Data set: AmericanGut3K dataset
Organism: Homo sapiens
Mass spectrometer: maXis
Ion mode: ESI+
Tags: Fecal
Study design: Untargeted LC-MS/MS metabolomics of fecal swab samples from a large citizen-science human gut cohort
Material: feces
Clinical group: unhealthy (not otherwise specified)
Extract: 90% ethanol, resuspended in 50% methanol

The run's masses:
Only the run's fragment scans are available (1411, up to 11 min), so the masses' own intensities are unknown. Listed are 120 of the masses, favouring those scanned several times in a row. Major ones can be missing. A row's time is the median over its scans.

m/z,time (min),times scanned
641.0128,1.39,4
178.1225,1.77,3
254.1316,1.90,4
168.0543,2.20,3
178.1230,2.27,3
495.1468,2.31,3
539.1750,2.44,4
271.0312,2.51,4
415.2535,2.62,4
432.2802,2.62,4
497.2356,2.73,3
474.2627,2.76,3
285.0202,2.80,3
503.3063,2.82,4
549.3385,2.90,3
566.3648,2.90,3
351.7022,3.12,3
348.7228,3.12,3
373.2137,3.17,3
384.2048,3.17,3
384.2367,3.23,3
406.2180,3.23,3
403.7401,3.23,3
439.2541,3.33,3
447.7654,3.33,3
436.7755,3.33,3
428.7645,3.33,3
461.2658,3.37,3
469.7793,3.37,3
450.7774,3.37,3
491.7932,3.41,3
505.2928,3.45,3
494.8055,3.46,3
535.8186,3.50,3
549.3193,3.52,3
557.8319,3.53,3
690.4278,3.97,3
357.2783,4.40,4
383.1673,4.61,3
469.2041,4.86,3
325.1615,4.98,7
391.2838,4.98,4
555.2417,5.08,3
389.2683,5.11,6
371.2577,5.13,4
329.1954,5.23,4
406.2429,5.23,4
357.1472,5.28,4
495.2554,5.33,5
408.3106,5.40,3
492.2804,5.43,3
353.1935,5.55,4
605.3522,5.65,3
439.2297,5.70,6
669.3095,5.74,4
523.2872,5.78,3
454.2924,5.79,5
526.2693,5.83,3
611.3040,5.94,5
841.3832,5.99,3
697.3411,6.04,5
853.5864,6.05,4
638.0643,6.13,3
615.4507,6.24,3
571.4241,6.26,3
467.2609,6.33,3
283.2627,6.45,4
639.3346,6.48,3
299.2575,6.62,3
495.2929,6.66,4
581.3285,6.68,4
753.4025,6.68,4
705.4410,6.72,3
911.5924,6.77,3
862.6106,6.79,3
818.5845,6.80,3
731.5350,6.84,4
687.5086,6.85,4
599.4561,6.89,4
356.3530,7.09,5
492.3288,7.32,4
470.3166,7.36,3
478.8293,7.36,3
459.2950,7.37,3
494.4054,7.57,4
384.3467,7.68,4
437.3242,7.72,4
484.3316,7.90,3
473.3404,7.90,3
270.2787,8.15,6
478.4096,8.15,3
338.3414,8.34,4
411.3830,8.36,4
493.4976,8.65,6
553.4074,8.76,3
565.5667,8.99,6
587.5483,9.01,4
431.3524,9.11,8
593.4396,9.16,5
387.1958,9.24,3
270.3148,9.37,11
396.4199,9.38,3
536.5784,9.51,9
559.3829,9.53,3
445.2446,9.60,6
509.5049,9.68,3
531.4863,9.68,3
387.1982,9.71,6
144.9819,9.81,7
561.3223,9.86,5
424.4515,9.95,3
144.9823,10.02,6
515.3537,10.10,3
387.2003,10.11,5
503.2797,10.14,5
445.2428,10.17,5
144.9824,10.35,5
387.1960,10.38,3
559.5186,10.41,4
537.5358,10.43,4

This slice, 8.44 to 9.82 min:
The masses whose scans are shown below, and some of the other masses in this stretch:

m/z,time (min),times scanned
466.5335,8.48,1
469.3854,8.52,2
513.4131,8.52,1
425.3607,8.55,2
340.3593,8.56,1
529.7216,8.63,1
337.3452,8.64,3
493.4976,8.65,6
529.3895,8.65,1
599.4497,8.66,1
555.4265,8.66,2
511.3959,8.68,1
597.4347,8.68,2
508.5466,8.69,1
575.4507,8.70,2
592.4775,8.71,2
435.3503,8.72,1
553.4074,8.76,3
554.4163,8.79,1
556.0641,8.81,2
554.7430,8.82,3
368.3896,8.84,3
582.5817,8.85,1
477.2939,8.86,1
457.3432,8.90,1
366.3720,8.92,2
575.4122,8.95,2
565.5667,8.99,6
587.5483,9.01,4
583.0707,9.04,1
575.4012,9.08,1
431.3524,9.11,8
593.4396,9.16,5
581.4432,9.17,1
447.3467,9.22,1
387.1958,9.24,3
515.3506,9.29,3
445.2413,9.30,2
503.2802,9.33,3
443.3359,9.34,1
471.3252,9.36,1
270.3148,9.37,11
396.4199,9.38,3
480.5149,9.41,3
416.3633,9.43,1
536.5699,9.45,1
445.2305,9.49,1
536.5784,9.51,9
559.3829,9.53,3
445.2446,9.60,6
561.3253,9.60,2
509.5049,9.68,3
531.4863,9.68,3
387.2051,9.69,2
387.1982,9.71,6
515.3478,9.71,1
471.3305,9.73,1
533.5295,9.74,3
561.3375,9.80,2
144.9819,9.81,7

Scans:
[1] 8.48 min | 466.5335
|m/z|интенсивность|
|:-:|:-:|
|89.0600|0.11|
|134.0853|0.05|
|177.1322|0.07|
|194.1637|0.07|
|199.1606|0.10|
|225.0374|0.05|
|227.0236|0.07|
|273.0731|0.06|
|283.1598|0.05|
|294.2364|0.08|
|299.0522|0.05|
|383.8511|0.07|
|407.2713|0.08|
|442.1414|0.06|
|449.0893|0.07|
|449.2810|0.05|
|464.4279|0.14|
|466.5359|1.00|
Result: Ion formula probably C32H68N+. This scan alone may not settle the call.

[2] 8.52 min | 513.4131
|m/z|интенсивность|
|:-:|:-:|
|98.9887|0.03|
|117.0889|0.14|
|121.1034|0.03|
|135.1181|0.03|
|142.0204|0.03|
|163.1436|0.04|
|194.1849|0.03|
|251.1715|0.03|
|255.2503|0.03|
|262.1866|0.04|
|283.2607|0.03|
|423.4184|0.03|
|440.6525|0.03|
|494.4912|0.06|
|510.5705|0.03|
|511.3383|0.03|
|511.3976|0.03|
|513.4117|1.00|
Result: Ion formula probably C28H58NaO6+. Another ion of the same compound would help confirm this.

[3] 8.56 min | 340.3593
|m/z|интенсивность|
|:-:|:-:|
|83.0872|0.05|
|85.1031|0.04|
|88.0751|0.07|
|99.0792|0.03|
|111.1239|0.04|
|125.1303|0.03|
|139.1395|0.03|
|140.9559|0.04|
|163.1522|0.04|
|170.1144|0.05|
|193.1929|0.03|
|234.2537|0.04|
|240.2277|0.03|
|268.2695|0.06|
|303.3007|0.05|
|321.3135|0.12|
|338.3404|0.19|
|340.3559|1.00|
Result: Ion formula probably C22H46NO+. This scan alone may not settle the call.

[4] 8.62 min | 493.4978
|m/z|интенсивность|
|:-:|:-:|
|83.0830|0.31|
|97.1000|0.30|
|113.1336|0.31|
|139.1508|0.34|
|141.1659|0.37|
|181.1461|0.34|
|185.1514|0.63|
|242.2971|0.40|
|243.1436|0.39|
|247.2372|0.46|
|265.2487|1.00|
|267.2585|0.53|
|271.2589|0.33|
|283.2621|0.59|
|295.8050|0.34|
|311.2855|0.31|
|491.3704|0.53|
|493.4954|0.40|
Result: Ion formula probably C33H65O2+. Some main peaks are unassigned, so the spectrum may be mixed.

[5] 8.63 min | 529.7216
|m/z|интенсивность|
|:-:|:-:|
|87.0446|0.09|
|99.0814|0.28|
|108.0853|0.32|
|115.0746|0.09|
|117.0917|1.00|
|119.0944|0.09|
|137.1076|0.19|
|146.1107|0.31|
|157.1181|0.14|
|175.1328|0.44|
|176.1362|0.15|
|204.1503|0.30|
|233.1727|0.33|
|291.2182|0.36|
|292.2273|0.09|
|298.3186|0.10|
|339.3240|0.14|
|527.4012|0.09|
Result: Low-mass fragments fit 137.1076 C8H13N2+, 117.0917 C6H13O2+, 87.0446 C4H7O2+.

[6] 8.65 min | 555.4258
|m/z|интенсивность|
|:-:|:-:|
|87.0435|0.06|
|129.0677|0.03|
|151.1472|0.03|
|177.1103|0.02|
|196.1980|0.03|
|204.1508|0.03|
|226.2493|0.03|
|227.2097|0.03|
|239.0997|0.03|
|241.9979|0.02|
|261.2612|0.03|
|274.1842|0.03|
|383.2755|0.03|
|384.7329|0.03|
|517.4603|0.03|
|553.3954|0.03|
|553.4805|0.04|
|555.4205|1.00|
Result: Ion formula probably C30H60NaO7+. This scan alone may not settle the call.

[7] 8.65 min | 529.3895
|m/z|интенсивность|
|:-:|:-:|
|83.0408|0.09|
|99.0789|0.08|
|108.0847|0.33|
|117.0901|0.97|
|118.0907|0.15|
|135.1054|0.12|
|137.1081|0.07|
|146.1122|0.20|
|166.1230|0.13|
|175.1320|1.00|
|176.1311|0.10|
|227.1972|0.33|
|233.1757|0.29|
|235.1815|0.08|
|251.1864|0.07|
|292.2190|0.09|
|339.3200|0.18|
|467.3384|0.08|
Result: Ion formula probably C33H53O5+. This scan alone may not settle the call. Confidence 0.81.
Annotated peaks:
- 117.0901 C6H13O2+
- 175.1320 C9H19O3+
- 233.1757 C12H25O4+
- 251.1864 C12H27O5+

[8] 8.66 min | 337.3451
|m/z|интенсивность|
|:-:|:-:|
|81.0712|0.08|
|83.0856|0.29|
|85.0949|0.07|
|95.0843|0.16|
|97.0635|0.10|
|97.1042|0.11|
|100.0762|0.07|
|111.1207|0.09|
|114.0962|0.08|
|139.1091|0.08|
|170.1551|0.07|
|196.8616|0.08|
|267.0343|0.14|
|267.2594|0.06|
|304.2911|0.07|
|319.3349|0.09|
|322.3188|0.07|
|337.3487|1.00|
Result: Neutral losses: H2O to 319.3349. Low-mass fragments fit 100.0762 C5H10NO+, 83.0856 C6H11+.

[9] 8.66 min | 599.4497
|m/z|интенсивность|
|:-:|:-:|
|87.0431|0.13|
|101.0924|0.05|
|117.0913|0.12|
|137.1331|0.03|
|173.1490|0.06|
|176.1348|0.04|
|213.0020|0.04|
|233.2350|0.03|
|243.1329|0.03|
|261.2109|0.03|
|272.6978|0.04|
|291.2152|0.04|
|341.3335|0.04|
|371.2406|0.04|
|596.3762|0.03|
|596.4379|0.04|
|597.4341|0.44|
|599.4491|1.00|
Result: Ion formula probably C34H63O8+. This scan alone may not settle the call.

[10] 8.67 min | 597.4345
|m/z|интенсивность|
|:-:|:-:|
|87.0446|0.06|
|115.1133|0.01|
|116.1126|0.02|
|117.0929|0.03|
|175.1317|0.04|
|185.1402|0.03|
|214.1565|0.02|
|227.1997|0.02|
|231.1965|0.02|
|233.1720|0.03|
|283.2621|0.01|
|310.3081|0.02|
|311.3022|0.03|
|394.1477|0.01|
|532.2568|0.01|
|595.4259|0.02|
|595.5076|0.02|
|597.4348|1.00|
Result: Ion formula probably C32H62NaO8+. Another ion of the same compound would help confirm this.

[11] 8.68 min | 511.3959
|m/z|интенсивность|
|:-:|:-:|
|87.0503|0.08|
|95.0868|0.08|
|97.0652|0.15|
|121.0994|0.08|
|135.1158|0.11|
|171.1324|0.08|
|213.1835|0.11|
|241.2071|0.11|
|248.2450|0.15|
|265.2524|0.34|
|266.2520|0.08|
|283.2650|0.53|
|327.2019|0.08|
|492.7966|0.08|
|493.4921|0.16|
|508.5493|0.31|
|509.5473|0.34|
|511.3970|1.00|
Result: Ion formula probably C28H56NaO6+. This scan alone may not settle the call.

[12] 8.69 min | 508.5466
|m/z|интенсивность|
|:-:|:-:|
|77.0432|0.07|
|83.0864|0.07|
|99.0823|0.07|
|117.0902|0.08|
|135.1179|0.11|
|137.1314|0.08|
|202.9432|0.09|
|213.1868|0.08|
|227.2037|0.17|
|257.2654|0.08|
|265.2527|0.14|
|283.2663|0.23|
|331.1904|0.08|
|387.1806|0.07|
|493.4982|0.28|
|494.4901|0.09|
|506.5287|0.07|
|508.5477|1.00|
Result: Ion formula probably C34H70NO+. This scan alone may not settle the call.

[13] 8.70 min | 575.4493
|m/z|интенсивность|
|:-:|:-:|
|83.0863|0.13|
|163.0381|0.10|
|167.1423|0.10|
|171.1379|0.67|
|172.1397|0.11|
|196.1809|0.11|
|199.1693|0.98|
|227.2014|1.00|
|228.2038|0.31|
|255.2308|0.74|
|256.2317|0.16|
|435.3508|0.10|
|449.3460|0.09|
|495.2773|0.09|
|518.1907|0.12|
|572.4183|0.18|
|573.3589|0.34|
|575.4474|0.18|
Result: Ion formula probably C32H63O8+. Confidence 0.64.
Chance of each structure for C32H62O8 [M+H]+:
- 0.16 CCCCCCCCCCCCCC(=O)OCCOCCOCCOCCOCCOC(=O)CCCCCCC (in silico)
- 0.84 something else
Annotated peaks:
- 83.0863 C6H11+
- 163.0381 C9H7O3+
- 167.1423 C11H19O+
- 171.1379 C10H19O2+
- 199.1693 C12H23O2+
- 227.2014 C14H27O2+
- 255.2308 C16H31O2+
- 449.3460 C24H49O7+ (loss of C8H14O)
- 575.4474 C32H63O8+ precursor

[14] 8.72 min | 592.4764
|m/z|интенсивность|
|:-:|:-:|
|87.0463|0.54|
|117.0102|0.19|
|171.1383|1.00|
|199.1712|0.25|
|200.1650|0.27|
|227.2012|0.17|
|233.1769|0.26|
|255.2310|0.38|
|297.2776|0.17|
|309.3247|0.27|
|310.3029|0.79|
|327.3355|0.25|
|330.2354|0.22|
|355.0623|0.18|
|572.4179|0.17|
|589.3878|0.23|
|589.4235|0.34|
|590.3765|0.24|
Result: Ion formula probably C32H66NO8+. This scan alone may not settle the call. Some main peaks are unassigned, so the spectrum may be mixed.

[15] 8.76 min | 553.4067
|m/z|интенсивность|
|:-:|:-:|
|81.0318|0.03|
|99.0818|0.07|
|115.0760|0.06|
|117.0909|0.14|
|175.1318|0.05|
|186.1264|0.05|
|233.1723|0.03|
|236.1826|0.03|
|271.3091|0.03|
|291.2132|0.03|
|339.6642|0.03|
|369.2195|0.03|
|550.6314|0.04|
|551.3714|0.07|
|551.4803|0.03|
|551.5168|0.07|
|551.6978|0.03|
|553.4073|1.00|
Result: Ion formula probably C30H58NaO7+. Another ion of the same compound would help confirm this.

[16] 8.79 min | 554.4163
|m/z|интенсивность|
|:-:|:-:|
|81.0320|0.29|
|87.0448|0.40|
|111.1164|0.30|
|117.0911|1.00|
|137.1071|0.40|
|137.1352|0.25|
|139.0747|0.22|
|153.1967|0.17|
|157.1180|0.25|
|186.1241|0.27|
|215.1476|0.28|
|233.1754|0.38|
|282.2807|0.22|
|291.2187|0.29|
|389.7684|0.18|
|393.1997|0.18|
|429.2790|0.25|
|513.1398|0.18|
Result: Low-mass fragments fit 137.1071 C8H13N2+, 117.0911 C6H13O2+, 111.1164 C8H15+, 87.0448 C4H7O2+.

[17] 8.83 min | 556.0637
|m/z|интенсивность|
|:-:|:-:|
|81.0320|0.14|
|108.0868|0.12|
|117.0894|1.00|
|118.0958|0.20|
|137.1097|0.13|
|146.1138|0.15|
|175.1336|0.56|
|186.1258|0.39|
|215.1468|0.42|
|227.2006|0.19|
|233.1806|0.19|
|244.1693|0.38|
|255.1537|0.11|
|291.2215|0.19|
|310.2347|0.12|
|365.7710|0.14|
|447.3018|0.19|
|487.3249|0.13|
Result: Unknown.

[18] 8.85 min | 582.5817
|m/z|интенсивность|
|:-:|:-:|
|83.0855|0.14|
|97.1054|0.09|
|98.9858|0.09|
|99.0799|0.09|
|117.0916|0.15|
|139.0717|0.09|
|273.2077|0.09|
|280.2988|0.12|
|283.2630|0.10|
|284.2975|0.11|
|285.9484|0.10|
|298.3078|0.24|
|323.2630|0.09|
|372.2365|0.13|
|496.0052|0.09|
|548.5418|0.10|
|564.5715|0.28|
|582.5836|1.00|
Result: Ion formula probably C37H76NO3+.

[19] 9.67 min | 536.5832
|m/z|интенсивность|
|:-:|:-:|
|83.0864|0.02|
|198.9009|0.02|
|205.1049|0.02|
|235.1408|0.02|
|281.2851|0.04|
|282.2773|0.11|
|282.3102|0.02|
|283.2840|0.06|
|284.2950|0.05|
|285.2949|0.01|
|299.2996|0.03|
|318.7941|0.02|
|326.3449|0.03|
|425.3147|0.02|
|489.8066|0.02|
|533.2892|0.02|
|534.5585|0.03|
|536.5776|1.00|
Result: Low-mass fragments fit 83.0864 C6H11+.

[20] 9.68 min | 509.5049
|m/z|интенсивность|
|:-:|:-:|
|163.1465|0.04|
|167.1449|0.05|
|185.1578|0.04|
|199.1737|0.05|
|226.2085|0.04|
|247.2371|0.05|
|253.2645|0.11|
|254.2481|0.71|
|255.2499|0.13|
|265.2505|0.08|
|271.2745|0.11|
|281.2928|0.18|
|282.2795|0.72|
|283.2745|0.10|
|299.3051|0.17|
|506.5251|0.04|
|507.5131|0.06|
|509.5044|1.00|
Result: Ion C32H65N2O2+, likely [M+H]+ of C32H64N2O2; structure open. Confidence 0.89. Class: Fatty Acyls.
Chance of each structure for C32H64N2O2 [M+H]+:
- 0.50 N-[2-(tetradecanoylamino)ethyl]hexadecanamide, CCCCCCCCCCCCCCCC(=O)NCCNC(=O)CCCCCCCCCCCCC
- 0.50 something else
Annotated peaks:
- 247.2371 C13H31N2O2+
- 253.2645 C16H33N2+
- 254.2481 C16H32NO+
- 265.2505 C18H33O+
- 271.2745 C16H35N2O+
- 281.2928 C18H37N2+
- 282.2795 C18H36NO+
- 283.2745 C17H35N2O+
- 299.3051 C18H39N2O+
- 509.5044 C32H65N2O2+ precursor

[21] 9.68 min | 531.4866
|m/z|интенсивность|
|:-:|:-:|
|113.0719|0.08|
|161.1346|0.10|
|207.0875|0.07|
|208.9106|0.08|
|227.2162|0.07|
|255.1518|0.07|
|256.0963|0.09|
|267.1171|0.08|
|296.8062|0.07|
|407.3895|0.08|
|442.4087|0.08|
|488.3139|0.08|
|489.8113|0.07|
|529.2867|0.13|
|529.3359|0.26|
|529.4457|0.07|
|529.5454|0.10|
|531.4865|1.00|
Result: Appears at about the same time as scan 20, and the two masses fit one molecule, C32H64N2O2, as [M+H]+ there and [M+Na]+ here. That would make the ion C32H64N2NaO2+.

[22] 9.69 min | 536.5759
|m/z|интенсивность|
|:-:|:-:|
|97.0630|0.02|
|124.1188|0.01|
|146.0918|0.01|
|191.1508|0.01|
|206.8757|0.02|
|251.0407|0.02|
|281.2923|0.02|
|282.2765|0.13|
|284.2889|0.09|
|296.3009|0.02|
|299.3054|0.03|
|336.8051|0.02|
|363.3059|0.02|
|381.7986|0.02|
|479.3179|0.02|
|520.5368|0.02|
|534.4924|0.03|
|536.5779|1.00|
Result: Ion formula probably C36H74NO+.

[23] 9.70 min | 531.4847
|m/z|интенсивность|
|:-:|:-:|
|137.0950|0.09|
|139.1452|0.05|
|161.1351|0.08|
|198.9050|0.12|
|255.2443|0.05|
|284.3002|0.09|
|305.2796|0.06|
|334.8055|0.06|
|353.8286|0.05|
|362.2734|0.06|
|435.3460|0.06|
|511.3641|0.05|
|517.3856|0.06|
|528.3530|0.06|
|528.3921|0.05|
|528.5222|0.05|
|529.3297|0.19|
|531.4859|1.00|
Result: Appears at about the same time as scan 20, and together they fit one molecule, C32H64N2O2, as [M+H]+ there and [M+Na]+ here. The ion is then C32H64N2NaO2+.

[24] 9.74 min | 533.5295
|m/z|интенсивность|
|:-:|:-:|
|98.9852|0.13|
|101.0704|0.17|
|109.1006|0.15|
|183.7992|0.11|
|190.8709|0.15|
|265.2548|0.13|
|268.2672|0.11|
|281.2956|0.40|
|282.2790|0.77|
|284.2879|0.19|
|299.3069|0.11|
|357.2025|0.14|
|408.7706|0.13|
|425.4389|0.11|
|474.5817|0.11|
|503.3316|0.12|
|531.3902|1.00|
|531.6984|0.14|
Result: Ion C36H69O2+, likely [M+H]+ of C36H68O2; structure open. Some main peaks are unassigned, so the spectrum may be mixed.

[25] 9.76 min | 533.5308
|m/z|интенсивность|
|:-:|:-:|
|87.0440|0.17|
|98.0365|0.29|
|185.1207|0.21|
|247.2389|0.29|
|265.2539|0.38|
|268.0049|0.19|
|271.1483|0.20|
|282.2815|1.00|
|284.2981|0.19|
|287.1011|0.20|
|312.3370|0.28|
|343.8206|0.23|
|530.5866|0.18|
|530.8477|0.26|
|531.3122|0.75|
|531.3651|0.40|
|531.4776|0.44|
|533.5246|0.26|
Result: Ion C36H69O2+, likely [M+H]+ of C36H68O2; structure open. Some main peaks are unassigned, so the spectrum may be mixed.

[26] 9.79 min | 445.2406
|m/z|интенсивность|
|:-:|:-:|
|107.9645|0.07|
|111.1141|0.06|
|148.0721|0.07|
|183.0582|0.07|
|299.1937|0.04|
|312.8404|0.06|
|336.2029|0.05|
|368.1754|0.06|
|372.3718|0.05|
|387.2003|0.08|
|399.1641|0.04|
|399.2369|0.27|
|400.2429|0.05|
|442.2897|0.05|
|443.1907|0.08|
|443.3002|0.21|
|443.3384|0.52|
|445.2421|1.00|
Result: Ion formula probably C27H30FN4O+. This scan alone may not settle the call.

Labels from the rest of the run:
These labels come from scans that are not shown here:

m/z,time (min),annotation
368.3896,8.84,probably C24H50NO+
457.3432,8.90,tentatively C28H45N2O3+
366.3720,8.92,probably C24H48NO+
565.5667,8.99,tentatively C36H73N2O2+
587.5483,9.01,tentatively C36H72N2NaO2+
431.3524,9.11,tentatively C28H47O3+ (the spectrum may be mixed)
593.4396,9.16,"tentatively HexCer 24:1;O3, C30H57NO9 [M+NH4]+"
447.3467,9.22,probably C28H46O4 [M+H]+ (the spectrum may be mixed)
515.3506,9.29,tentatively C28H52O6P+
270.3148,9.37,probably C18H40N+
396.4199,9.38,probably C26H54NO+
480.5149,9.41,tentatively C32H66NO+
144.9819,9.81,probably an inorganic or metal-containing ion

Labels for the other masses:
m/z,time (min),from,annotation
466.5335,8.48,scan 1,tentatively C32H68N+
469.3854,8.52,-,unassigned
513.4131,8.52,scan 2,tentatively C28H58NaO6+
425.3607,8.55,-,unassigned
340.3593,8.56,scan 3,tentatively C22H46NO+
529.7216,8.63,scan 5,unassigned
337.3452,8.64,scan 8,unassigned
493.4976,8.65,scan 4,tentatively C33H65O2+ (the spectrum may be mixed)
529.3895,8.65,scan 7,tentatively C33H53O5+
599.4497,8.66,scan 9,tentatively C34H63O8+
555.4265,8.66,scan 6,tentatively C30H60NaO7+
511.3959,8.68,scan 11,tentatively C28H56NaO6+
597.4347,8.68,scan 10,tentatively C32H62NaO8+
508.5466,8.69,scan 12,tentatively C34H70NO+
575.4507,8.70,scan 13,tentatively C32H63O8+
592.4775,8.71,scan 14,tentatively C32H66NO8+ (the spectrum may be mixed)
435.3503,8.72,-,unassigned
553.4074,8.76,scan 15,tentatively C30H58NaO7+
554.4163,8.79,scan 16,unassigned
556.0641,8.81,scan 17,unassigned
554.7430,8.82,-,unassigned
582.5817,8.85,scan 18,tentatively C37H76NO3+
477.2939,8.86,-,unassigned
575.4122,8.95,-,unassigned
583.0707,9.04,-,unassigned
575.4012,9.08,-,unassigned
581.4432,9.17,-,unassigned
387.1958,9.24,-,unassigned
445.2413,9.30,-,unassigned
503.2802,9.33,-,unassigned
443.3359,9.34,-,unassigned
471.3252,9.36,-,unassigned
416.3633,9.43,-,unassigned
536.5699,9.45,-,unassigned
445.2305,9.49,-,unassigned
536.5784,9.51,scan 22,tentatively C36H74NO+
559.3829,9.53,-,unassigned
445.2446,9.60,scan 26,tentatively C27H30FN4O+
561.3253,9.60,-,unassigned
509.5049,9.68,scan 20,probably C32H64N2O2 [M+H]+
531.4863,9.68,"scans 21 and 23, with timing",probably [M+Na]+ of the molecule that gives 509.5049 (C32H64N2O2)
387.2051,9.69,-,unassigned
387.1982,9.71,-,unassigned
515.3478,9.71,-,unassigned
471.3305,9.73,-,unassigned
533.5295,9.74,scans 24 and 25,probably C36H68O2 [M+H]+ (the spectrum may be mixed)
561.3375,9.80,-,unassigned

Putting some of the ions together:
- At 9.68 min, 2 masses probably come from one molecule, C32H64N2O2: 509.5049 [M+H]+ and 531.4863 [M+Na]+.